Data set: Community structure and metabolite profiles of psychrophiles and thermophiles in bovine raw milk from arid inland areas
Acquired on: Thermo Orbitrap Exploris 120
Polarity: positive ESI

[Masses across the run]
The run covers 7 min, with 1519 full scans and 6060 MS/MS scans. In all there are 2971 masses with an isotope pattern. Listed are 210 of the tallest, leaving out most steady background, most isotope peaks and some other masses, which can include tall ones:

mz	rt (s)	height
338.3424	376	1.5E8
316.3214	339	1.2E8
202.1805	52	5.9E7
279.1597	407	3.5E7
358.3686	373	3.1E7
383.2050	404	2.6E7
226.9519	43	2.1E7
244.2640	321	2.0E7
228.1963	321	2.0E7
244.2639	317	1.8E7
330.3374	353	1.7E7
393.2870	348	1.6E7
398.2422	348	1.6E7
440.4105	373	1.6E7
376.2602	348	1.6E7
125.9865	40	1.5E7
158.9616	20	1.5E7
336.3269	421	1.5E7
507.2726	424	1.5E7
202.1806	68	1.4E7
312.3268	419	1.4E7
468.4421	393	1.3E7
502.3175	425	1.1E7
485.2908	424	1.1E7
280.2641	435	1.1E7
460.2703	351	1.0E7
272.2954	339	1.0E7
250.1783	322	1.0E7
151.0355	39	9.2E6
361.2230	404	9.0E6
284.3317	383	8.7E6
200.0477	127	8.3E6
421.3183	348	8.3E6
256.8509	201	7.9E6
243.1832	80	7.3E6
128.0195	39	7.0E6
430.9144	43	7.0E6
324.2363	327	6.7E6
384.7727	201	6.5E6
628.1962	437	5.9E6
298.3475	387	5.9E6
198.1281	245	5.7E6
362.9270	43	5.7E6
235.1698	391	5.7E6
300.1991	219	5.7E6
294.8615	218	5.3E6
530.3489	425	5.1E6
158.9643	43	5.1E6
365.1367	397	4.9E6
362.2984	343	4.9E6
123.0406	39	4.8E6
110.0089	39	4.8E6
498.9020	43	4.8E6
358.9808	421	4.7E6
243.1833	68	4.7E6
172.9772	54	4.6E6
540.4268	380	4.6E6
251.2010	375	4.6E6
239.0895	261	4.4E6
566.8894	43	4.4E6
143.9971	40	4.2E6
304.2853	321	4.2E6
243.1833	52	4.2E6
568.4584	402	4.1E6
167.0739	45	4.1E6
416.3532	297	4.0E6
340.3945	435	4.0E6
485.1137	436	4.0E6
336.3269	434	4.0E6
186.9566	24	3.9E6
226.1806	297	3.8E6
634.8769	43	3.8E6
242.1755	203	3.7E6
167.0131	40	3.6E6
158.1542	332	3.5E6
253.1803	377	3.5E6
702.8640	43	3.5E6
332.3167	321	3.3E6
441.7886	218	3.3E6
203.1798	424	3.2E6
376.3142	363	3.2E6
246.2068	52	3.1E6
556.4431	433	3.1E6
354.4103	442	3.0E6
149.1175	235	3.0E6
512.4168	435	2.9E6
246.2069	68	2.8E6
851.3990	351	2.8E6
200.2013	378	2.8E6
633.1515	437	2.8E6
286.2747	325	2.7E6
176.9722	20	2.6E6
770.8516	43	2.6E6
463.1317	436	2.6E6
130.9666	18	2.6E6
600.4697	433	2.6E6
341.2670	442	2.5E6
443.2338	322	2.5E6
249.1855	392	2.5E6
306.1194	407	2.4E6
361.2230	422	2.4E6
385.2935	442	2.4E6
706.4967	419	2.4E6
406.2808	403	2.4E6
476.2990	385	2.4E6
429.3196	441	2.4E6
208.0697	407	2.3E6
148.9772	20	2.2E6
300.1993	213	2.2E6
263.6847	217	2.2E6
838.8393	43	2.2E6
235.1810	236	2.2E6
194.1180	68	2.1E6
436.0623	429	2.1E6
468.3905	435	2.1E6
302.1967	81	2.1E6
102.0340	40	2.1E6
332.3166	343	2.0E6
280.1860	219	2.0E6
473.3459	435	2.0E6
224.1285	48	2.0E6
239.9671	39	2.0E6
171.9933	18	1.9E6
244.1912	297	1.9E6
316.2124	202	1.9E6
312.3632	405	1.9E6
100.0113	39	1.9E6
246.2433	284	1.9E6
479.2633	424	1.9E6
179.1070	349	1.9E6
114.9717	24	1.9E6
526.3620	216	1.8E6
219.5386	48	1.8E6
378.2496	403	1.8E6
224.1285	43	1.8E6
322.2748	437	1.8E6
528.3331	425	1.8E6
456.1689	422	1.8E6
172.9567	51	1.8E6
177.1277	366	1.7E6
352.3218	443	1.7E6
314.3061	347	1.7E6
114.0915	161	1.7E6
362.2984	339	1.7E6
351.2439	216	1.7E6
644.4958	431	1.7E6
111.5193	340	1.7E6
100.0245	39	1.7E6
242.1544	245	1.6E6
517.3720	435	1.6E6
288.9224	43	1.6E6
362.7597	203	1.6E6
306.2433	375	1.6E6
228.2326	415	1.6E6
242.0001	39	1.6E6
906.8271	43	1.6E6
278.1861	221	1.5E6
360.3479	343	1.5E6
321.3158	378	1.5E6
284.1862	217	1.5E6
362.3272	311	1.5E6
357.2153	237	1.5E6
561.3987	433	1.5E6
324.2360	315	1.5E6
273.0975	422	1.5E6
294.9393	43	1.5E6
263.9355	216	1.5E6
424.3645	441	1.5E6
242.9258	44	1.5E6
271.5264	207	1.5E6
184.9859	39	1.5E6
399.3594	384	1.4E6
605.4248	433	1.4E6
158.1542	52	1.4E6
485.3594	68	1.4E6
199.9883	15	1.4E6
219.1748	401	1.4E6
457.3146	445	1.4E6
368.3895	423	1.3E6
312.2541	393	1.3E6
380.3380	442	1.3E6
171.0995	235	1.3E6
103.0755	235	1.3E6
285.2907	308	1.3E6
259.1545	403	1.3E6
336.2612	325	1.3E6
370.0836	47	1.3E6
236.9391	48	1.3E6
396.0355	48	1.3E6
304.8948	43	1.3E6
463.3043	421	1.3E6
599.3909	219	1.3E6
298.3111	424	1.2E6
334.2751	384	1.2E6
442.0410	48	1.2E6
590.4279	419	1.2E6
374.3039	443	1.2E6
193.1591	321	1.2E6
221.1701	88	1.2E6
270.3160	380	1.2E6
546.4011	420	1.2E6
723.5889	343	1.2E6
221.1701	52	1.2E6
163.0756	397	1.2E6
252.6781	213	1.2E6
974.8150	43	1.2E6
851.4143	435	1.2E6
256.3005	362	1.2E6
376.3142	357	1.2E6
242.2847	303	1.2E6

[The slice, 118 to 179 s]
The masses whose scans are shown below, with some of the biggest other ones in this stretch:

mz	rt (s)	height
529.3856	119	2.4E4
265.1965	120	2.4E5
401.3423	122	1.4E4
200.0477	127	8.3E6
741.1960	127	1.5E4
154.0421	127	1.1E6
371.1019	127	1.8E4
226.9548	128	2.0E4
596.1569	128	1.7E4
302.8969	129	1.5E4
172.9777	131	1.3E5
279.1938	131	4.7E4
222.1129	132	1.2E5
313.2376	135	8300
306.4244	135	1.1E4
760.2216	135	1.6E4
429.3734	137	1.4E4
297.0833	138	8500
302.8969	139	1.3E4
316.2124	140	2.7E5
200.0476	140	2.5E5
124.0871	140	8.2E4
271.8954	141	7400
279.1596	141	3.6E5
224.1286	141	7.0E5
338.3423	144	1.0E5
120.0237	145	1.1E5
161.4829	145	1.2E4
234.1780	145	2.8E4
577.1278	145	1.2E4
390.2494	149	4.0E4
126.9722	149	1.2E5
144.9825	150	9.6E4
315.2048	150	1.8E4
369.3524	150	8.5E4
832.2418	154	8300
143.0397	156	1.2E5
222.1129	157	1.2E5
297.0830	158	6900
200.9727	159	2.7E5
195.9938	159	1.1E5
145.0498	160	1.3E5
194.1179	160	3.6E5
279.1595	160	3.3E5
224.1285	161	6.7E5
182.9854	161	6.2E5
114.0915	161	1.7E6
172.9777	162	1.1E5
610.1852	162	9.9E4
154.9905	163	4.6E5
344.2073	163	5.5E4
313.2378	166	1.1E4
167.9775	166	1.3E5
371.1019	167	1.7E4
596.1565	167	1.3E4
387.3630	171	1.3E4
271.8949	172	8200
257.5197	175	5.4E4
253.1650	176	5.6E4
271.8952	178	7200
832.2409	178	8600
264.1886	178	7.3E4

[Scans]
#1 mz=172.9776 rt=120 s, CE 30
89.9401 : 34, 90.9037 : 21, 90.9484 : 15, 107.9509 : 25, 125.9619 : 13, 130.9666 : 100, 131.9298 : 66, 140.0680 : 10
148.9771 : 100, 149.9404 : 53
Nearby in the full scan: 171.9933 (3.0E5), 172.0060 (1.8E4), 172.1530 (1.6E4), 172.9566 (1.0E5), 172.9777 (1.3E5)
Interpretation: Reads as inorganic or metal-containing ion.

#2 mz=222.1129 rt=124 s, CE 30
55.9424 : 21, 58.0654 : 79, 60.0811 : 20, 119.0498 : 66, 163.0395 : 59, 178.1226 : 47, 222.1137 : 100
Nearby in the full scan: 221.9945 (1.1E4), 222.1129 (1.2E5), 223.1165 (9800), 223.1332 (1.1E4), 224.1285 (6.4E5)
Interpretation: Ion formula C12H16NO3+; adduct and structure open.
Peak assignments: 222.1137 = precursor; 178.1226 = C11H16NO+; 163.0395 = C9H7O3+; 119.0498 = C8H7O+; 60.0811 = C3H10N+; 58.0654 = C3H8N+
Candidates for C12H16NO3 [M]+, with the chance of each: C[N+](C)(C)CC(=O)c1ccc(C(=O)O)cc1 (in silico): 9%; C[N+](C)(C)C(C(=O)O)C(=O)c1ccccc1 (in silico): 7%; not listed: 84%

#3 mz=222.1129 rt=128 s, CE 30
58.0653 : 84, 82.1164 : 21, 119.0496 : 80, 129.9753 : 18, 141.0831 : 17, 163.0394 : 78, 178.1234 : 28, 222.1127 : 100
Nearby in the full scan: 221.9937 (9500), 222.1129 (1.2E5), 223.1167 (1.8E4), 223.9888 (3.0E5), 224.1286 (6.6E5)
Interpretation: Ion formula C12H16NO3+; adduct and structure open.
Peak assignments: 222.1127 = precursor; 178.1234 = C11H16NO+; 163.0394 = C9H7O3+; 119.0496 = C8H7O+; 58.0653 = C3H8N+

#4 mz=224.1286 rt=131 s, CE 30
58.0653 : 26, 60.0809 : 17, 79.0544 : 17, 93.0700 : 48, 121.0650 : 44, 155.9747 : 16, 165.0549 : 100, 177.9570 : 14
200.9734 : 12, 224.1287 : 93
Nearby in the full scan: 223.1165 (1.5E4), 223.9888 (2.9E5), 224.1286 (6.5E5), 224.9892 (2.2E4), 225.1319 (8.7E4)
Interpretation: Ion formula C12H18NO3+; adduct and structure open.
Peak assignments: 224.1287 = precursor; 165.0549 = C9H9O3+; 121.0650 = C8H9O+; 93.0700 = C7H9+; 79.0544 = C6H7+; 60.0809 = C3H10N+; 58.0653 = C3H8N+

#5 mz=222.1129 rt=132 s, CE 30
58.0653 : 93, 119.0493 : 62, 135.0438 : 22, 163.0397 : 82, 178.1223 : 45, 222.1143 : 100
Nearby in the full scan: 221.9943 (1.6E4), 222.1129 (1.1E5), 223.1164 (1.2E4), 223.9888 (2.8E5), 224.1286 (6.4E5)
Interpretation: Ion formula C12H16NO3+; adduct and structure open.
Peak assignments: 222.1143 = precursor; 178.1223 = C11H16NO+; 163.0397 = C9H7O3+; 135.0438 = C8H7O2+; 119.0493 = C8H7O+; 58.0653 = C3H8N+

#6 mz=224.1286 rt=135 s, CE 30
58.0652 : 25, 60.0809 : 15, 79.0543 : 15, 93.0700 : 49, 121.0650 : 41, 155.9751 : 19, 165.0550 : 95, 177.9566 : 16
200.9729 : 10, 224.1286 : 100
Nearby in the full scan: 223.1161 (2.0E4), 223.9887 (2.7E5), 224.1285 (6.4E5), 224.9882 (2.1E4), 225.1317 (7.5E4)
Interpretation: Ion formula C12H18NO3+; adduct and structure open.
Peak assignments: 224.1286 = precursor; 165.0550 = C9H9O3+; 121.0650 = C8H9O+; 93.0700 = C7H9+; 79.0543 = C6H7+; 60.0809 = C3H10N+; 58.0652 = C3H8N+

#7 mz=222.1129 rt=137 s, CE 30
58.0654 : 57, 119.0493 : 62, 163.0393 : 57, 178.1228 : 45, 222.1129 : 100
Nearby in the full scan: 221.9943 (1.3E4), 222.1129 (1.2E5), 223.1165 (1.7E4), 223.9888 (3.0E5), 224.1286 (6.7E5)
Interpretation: Ion formula C12H16NO3+; adduct and structure open.
Peak assignments: 222.1129 = precursor; 178.1228 = C11H16NO+; 163.0393 = C9H7O3+; 119.0493 = C8H7O+; 58.0654 = C3H8N+

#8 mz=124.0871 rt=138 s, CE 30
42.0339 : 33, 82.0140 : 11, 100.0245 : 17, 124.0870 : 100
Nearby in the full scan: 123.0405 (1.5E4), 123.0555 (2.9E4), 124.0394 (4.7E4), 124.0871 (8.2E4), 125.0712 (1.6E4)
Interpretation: Ion formula C6H10N3+; adduct and structure open.
Peak assignments: 124.0870 = precursor; 42.0339 = C2H4N+

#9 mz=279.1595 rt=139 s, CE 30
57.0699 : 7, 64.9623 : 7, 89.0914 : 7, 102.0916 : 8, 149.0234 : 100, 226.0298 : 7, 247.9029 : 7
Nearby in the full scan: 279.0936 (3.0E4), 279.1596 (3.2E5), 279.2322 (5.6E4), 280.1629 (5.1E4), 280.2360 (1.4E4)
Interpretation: C16H23O4+; most likely C16H22O4 as [M+H]+. No structure assigned.
Peak assignments: 149.0234 = C8H5O3+; 57.0699 = C4H9+

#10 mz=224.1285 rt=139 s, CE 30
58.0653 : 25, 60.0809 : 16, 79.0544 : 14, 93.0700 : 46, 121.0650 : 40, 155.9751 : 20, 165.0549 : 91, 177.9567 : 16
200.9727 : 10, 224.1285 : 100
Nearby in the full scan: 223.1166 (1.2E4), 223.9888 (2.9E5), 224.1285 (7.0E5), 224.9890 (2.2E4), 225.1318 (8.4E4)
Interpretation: Ion formula C12H18NO3+; adduct and structure open.
Peak assignments: 224.1285 = precursor; 165.0549 = C9H9O3+; 121.0650 = C8H9O+; 93.0700 = C7H9+; 79.0544 = C6H7+; 60.0809 = C3H10N+; 58.0653 = C3H8N+

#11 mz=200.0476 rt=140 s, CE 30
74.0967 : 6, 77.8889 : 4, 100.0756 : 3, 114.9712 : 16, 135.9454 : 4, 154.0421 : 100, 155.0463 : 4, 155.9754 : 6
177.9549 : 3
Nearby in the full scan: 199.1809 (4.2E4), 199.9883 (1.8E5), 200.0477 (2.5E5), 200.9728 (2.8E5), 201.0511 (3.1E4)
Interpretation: C9H11ClNO2+; most likely C9H10ClNO2 as [M+H]+. No structure assigned.
Peak assignments: 154.0421 = C8H9ClN+
Candidates for C9H10ClNO2 [M+H]+, with the chance of each: Fenclonine, NC(Cc1ccc(Cl)cc1)C(=O)O: 25%; 3-chloro-phenylalanine, NC(Cc1cccc(Cl)c1)C(=O)O: 13%; 2-Chloro-phenylalanine, NC(Cc1ccccc1Cl)C(=O)O: 8%; not listed: 54%

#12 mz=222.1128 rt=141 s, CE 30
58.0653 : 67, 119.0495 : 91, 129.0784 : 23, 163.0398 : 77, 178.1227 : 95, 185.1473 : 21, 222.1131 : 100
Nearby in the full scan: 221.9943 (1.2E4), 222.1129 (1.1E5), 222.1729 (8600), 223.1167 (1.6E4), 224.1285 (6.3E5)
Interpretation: Ion formula C12H16NO3+; adduct and structure open.
Peak assignments: 222.1131 = precursor; 178.1227 = C11H16NO+; 163.0398 = C9H7O3+; 119.0495 = C8H7O+; 58.0653 = C3H8N+
Candidates for C12H16NO3 [M]+, with the chance of each: C[N+](C)(C)CC(=O)c1ccc(C(=O)O)cc1 (in silico): 9%; C[N+](C)(C)C(C(=O)O)C(=O)c1ccccc1 (in silico): 7%; not listed: 84%

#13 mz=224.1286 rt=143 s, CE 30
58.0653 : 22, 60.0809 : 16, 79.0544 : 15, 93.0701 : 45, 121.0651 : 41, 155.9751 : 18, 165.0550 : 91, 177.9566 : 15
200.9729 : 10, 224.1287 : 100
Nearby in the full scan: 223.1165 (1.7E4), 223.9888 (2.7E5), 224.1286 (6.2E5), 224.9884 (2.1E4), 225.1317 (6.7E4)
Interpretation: Ion formula C12H18NO3+; adduct and structure open.
Peak assignments: 224.1287 = precursor; 165.0550 = C9H9O3+; 121.0651 = C8H9O+; 93.0701 = C7H9+; 79.0544 = C6H7+; 60.0809 = C3H10N+; 58.0653 = C3H8N+

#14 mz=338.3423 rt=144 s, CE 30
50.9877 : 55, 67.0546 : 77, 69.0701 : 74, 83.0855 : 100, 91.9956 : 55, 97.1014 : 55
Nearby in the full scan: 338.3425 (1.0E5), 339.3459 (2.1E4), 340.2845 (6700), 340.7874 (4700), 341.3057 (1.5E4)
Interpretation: Ion formula C22H44NO+; adduct and structure open.
Peak assignments: 97.1014 = C7H13+; 83.0855 = C6H11+; 69.0701 = C5H9+; 67.0546 = C5H7+

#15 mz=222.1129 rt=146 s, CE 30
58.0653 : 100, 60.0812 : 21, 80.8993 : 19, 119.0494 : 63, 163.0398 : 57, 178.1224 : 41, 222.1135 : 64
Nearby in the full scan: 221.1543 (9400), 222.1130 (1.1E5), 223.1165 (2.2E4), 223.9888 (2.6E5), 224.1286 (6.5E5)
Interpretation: Ion formula C12H16NO3+; adduct and structure open.
Peak assignments: 222.1135 = precursor; 178.1224 = C11H16NO+; 163.0398 = C9H7O3+; 119.0494 = C8H7O+; 60.0812 = C3H10N+; 58.0653 = C3H8N+
Candidates for C12H16NO3 [M]+, with the chance of each: C[N+](C)(C)CC(=O)c1ccc(C(=O)O)cc1 (in silico): 9%; C[N+](C)(C)C(C(=O)O)C(=O)c1ccccc1 (in silico): 7%; not listed: 84%

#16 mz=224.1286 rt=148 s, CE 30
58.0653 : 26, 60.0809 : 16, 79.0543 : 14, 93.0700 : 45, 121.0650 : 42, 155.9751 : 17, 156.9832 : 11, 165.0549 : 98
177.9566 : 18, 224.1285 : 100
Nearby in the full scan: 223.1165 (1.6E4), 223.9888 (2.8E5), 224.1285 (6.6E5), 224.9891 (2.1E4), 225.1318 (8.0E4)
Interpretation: Ion formula C12H18NO3+; adduct and structure open.
Peak assignments: 224.1285 = precursor; 165.0549 = C9H9O3+; 121.0650 = C8H9O+; 93.0700 = C7H9+; 79.0543 = C6H7+; 60.0809 = C3H10N+; 58.0653 = C3H8N+

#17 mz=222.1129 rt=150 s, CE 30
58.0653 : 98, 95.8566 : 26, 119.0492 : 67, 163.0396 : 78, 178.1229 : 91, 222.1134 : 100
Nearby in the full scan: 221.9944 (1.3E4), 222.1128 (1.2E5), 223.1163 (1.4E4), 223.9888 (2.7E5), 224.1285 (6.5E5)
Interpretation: Ion formula C12H16NO3+; adduct and structure open.
Peak assignments: 222.1134 = precursor; 178.1229 = C11H16NO+; 163.0396 = C9H7O3+; 119.0492 = C8H7O+; 58.0653 = C3H8N+

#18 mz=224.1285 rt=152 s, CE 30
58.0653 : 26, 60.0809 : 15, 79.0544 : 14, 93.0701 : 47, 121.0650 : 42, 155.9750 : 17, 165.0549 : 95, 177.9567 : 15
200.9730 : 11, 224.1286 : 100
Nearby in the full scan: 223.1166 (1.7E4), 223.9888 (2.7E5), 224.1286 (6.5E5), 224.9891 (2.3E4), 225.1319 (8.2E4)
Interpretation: Ion formula C12H18NO3+; adduct and structure open.
Peak assignments: 224.1286 = precursor; 165.0549 = C9H9O3+; 121.0650 = C8H9O+; 93.0701 = C7H9+; 79.0544 = C6H7+; 60.0809 = C3H10N+; 58.0653 = C3H8N+

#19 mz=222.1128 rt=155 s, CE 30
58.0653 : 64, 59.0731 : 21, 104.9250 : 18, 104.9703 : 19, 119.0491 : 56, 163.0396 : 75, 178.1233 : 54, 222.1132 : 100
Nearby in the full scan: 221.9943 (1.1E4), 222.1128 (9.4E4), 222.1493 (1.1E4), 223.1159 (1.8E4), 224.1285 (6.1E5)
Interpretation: Ion formula C12H16NO3+; adduct and structure open.
Peak assignments: 222.1132 = precursor; 178.1233 = C11H16NO+; 163.0396 = C9H7O3+; 119.0491 = C8H7O+; 58.0653 = C3H8N+
Candidates for C12H16NO3 [M]+, with the chance of each: C[N+](C)(C)CC(=O)c1ccc(C(=O)O)cc1 (in silico): 9%; C[N+](C)(C)C(C(=O)O)C(=O)c1ccccc1 (in silico): 7%; not listed: 84%

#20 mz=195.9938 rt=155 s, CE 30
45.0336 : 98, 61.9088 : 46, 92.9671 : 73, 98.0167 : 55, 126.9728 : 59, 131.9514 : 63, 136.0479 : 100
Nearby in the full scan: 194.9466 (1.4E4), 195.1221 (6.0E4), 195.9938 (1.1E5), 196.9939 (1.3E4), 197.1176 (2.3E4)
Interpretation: Reads as inorganic or metal-containing ion. A better scan would help confirm this.

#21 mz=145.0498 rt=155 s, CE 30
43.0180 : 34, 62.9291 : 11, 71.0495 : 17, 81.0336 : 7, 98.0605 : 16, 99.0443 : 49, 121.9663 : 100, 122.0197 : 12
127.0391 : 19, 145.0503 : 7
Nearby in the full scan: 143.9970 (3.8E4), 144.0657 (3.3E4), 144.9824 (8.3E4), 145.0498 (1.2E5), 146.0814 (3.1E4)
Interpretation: Ion formula C6H9O4+; adduct and structure open. Much of the strong signal is not assigned to this ion.

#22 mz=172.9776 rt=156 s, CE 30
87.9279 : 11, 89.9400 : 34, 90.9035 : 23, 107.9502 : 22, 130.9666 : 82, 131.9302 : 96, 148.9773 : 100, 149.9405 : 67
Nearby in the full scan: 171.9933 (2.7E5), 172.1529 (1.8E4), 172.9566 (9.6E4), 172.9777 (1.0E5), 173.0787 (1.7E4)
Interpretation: Reads as inorganic or metal-containing ion. The spectrum may be mixed.

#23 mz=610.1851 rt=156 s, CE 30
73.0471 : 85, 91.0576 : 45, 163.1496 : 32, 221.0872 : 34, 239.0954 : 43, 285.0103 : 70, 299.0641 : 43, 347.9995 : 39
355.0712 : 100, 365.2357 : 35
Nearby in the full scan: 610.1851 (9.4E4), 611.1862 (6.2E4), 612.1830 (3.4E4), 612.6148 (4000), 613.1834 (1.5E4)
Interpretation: Reads as siloxane background ion.

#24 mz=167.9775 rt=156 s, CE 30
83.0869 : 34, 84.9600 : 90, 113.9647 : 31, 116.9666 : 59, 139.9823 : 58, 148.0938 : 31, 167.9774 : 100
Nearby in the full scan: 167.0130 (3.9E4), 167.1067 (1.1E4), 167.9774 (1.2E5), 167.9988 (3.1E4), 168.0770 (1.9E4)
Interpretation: Reads as inorganic or metal-containing ion.

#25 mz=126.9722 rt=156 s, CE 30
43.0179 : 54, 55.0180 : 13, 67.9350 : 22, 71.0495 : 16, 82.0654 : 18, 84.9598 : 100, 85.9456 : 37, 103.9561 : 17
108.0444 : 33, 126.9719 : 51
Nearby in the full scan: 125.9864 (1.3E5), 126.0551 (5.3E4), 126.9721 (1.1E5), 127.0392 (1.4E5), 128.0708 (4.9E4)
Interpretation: Reads as inorganic or metal-containing ion. The spectrum may be mixed.

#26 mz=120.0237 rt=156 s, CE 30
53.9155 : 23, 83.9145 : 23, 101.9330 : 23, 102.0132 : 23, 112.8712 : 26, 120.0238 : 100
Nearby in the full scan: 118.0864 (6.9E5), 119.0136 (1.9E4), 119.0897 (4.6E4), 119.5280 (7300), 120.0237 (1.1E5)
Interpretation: Reads as inorganic or metal-containing ion.

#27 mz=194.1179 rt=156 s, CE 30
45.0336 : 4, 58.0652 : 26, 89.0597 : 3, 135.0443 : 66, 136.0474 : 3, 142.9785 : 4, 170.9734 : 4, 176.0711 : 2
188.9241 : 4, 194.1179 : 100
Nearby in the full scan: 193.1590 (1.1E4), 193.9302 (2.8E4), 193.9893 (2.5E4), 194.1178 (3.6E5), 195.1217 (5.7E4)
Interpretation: Ion formula C11H16NO2+; adduct and structure open. A better scan would help confirm this.
Peak assignments: 194.1179 = precursor; 135.0443 = C8H7O2+; 58.0652 = C3H8N+; 45.0336 = C2H5O+
Candidates for C11H15NO2 [M+H]+, with the chance of each: 1,3-Benzodioxolylbutanamine, CCC(N)Cc1ccc2c(c1)OCO2: 24%; not listed: 76%

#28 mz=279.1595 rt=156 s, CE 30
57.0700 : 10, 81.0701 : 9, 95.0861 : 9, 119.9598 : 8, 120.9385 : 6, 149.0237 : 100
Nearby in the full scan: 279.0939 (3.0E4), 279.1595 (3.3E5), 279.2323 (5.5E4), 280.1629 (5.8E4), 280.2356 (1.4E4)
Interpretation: [M+H]+ of C16H22O4; a weak lead is Dibutyl phthalate, CCCCOC(=O)c1ccccc1C(=O)OCCCC or something close to it. Class: Benzene and substituted derivatives.
Peak assignments: 149.0237 = C8H5O3+; 95.0861 = C7H11+; 81.0701 = C6H9+; 57.0700 = C4H9+

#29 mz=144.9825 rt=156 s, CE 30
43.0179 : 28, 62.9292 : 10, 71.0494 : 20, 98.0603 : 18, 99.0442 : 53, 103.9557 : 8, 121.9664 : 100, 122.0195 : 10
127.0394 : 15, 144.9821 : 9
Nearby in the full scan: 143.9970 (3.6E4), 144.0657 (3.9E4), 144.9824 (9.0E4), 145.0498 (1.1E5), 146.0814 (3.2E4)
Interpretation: Reads as inorganic or metal-containing ion. A better scan would help confirm this. The spectrum may be mixed.

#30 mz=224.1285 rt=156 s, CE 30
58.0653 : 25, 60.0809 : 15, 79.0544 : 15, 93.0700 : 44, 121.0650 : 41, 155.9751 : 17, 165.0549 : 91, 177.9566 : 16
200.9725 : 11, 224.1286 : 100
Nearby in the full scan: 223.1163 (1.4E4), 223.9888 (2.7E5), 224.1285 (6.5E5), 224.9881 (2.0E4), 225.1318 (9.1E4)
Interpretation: Ion formula C12H18NO3+; adduct and structure open.
Peak assignments: 224.1286 = precursor; 165.0549 = C9H9O3+; 121.0650 = C8H9O+; 93.0700 = C7H9+; 79.0544 = C6H7+; 60.0809 = C3H10N+; 58.0653 = C3H8N+

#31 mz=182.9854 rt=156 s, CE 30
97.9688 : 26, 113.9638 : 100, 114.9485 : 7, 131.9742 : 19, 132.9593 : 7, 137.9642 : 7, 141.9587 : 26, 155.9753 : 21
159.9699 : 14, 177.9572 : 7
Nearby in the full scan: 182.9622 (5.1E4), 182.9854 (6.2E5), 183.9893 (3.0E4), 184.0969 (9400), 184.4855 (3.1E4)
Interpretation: Reads as inorganic or metal-containing ion.

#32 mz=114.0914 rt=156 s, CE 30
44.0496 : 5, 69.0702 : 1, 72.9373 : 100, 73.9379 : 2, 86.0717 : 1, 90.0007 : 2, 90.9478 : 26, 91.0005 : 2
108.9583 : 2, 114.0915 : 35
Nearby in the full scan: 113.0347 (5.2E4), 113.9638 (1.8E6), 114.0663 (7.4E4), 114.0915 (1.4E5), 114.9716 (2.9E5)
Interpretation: Best ion formula, uncertain: C6H12NO+. Much of the strong signal is not assigned to this ion. The spectrum may be mixed.

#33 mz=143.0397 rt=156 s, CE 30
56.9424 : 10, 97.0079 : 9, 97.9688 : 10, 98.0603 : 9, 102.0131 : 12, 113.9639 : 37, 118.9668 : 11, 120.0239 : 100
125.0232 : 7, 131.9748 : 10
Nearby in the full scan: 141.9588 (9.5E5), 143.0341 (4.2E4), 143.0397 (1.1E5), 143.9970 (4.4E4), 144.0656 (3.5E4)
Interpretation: Fragments with one fitting formula: 98.0603 C5H8NO+. No confident formula. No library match. The spectrum may be mixed.

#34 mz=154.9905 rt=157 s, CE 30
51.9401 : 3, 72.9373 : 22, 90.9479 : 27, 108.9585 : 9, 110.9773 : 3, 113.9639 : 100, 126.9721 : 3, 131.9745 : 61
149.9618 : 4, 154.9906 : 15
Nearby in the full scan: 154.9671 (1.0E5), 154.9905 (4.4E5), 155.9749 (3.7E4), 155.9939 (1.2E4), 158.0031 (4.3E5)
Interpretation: Reads as inorganic or metal-containing ion.

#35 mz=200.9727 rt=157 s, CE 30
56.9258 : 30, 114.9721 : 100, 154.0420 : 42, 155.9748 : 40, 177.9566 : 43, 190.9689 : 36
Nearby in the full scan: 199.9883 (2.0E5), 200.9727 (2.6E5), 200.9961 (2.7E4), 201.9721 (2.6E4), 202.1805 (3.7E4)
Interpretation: Reads as inorganic or metal-containing ion.

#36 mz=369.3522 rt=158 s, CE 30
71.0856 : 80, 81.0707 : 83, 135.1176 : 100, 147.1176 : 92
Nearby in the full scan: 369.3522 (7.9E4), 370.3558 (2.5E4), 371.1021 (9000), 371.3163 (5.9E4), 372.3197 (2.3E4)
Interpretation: Ion formula C27H45+; adduct and structure open.
Peak assignments: 147.1176 = C11H15+; 135.1176 = C10H15+; 81.0707 = C6H9+; 71.0856 = C5H11+

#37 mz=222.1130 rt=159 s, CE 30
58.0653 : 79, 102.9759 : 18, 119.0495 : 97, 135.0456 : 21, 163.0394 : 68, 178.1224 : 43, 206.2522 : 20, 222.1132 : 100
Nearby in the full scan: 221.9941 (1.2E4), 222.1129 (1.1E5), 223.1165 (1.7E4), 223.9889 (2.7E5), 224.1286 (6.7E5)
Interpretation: Ion formula C12H16NO3+; adduct and structure open.
Peak assignments: 222.1132 = precursor; 178.1224 = C11H16NO+; 163.0394 = C9H7O3+; 119.0495 = C8H7O+; 58.0653 = C3H8N+
Candidates for C12H16NO3 [M]+, with the chance of each: C[N+](C)(C)CC(=O)c1ccc(C(=O)O)cc1 (in silico): 9%; C[N+](C)(C)C(C(=O)O)C(=O)c1ccccc1 (in silico): 7%; not listed: 84%

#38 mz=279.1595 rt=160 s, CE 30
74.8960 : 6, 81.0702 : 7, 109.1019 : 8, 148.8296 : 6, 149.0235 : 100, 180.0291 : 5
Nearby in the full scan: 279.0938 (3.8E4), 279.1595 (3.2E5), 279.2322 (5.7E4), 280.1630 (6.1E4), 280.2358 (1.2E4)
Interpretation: C16H23O4+; most likely C16H22O4 as [M+H]+. No structure assigned. Class: Benzene and substituted derivatives.
Peak assignments: 149.0235 = C8H5O3+; 109.1019 = C8H13+; 81.0702 = C6H9+

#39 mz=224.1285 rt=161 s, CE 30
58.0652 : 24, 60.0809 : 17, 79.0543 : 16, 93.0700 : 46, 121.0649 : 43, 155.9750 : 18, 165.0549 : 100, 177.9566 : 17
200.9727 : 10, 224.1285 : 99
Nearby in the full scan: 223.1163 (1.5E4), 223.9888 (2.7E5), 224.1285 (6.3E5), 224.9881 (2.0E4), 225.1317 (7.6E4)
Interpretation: Ion formula C12H18NO3+; adduct and structure open.
Peak assignments: 224.1285 = precursor; 165.0549 = C9H9O3+; 121.0649 = C8H9O+; 93.0700 = C7H9+; 79.0543 = C6H7+; 60.0809 = C3H10N+; 58.0652 = C3H8N+

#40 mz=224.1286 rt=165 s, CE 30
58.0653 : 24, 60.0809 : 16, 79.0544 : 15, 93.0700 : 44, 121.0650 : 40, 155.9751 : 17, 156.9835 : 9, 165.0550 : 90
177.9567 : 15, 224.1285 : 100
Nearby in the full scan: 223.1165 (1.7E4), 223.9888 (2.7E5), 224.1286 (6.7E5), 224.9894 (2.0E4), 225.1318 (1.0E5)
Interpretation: Ion formula C12H18NO3+; adduct and structure open.
Peak assignments: 224.1285 = precursor; 165.0550 = C9H9O3+; 121.0650 = C8H9O+; 93.0700 = C7H9+; 79.0544 = C6H7+; 60.0809 = C3H10N+; 58.0653 = C3H8N+

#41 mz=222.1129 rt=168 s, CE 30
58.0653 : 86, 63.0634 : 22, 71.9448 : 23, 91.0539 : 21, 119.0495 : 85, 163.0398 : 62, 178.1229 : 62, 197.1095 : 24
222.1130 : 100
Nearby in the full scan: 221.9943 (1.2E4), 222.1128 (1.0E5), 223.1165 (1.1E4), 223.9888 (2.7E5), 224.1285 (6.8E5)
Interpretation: Ion formula C12H16NO3+; adduct and structure open.
Peak assignments: 222.1130 = precursor; 178.1229 = C11H16NO+; 163.0398 = C9H7O3+; 119.0495 = C8H7O+; 91.0539 = C7H7+; 58.0653 = C3H8N+
Candidates for C12H16NO3 [M]+, with the chance of each: C[N+](C)(C)CC(=O)c1ccc(C(=O)O)cc1 (in silico): 9%; C[N+](C)(C)C(C(=O)O)C(=O)c1ccccc1 (in silico): 7%; not listed: 84%

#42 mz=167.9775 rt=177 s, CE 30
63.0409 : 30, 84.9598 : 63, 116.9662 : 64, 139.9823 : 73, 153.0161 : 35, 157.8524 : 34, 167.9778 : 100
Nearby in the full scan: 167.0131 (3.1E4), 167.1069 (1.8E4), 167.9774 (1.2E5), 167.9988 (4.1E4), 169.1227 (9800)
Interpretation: Reads as inorganic or metal-containing ion. A better scan would help confirm this.

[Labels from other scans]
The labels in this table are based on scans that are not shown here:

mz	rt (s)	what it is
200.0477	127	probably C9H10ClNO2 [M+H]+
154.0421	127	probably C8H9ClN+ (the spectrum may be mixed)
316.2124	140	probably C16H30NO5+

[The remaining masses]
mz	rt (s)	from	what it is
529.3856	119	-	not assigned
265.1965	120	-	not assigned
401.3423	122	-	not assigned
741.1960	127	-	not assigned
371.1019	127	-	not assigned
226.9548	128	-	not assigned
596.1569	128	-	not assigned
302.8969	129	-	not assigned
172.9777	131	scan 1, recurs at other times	probably an inorganic or metal-containing ion (perhaps background, or a peak's tail)
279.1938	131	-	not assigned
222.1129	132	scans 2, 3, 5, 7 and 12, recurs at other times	C12H16NO3+ (perhaps background, or a peak's tail)
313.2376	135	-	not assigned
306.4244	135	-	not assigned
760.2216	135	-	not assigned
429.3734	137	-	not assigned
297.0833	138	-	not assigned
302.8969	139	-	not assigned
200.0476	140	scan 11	probably C9H10ClNO2 [M+H]+
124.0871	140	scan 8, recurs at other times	C6H10N3+ (perhaps background, or a peak's tail)
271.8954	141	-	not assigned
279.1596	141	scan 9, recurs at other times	probably C16H22O4 [M+H]+ (perhaps background, or a peak's tail)
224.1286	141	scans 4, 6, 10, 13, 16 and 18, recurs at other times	C12H18NO3+ (perhaps background, or a peak's tail)
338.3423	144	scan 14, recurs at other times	C22H44NO+ (perhaps background, or a peak's tail)
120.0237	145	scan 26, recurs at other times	probably an inorganic or metal-containing ion (perhaps background, or a peak's tail)
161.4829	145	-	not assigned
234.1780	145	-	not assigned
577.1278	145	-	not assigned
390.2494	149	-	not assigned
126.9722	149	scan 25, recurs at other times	probably an inorganic or metal-containing ion (perhaps background, or a peak's tail)
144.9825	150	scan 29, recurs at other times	probably an inorganic or metal-containing ion (perhaps background, or a peak's tail)
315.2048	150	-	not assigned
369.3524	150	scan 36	C27H45+
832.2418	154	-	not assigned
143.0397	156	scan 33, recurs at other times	not assigned (perhaps background, or a peak's tail)
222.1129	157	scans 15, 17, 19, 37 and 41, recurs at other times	C12H16NO3+ (perhaps background, or a peak's tail)
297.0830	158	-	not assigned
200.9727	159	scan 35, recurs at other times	probably an inorganic or metal-containing ion (perhaps background, or a peak's tail)
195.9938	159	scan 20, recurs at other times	probably an inorganic or metal-containing ion (perhaps background, or a peak's tail)
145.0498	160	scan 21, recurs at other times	probably C6H9O4+ (the spectrum may be mixed) (perhaps background, or a peak's tail)
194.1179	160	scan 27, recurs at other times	probably C11H16NO2+ (perhaps background, or a peak's tail)
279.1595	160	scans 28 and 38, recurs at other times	tentatively Dibutyl phthalate or an isomer, C16H22O4 [M+H]+, usually a lab contaminant (perhaps background, or a peak's tail)
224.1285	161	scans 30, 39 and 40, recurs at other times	C12H18NO3+ (perhaps background, or a peak's tail)
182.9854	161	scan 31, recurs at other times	probably an inorganic or metal-containing ion (perhaps background, or a peak's tail)
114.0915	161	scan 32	tentatively C6H12NO+ (the spectrum may be mixed)
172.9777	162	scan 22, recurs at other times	probably an inorganic or metal-containing ion (perhaps background, or a peak's tail)
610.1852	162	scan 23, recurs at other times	probably a siloxane background ion (perhaps background, or a peak's tail)
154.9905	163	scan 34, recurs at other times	probably an inorganic or metal-containing ion (perhaps background, or a peak's tail)
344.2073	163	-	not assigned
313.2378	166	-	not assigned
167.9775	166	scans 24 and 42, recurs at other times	probably an inorganic or metal-containing ion (perhaps background, or a peak's tail)
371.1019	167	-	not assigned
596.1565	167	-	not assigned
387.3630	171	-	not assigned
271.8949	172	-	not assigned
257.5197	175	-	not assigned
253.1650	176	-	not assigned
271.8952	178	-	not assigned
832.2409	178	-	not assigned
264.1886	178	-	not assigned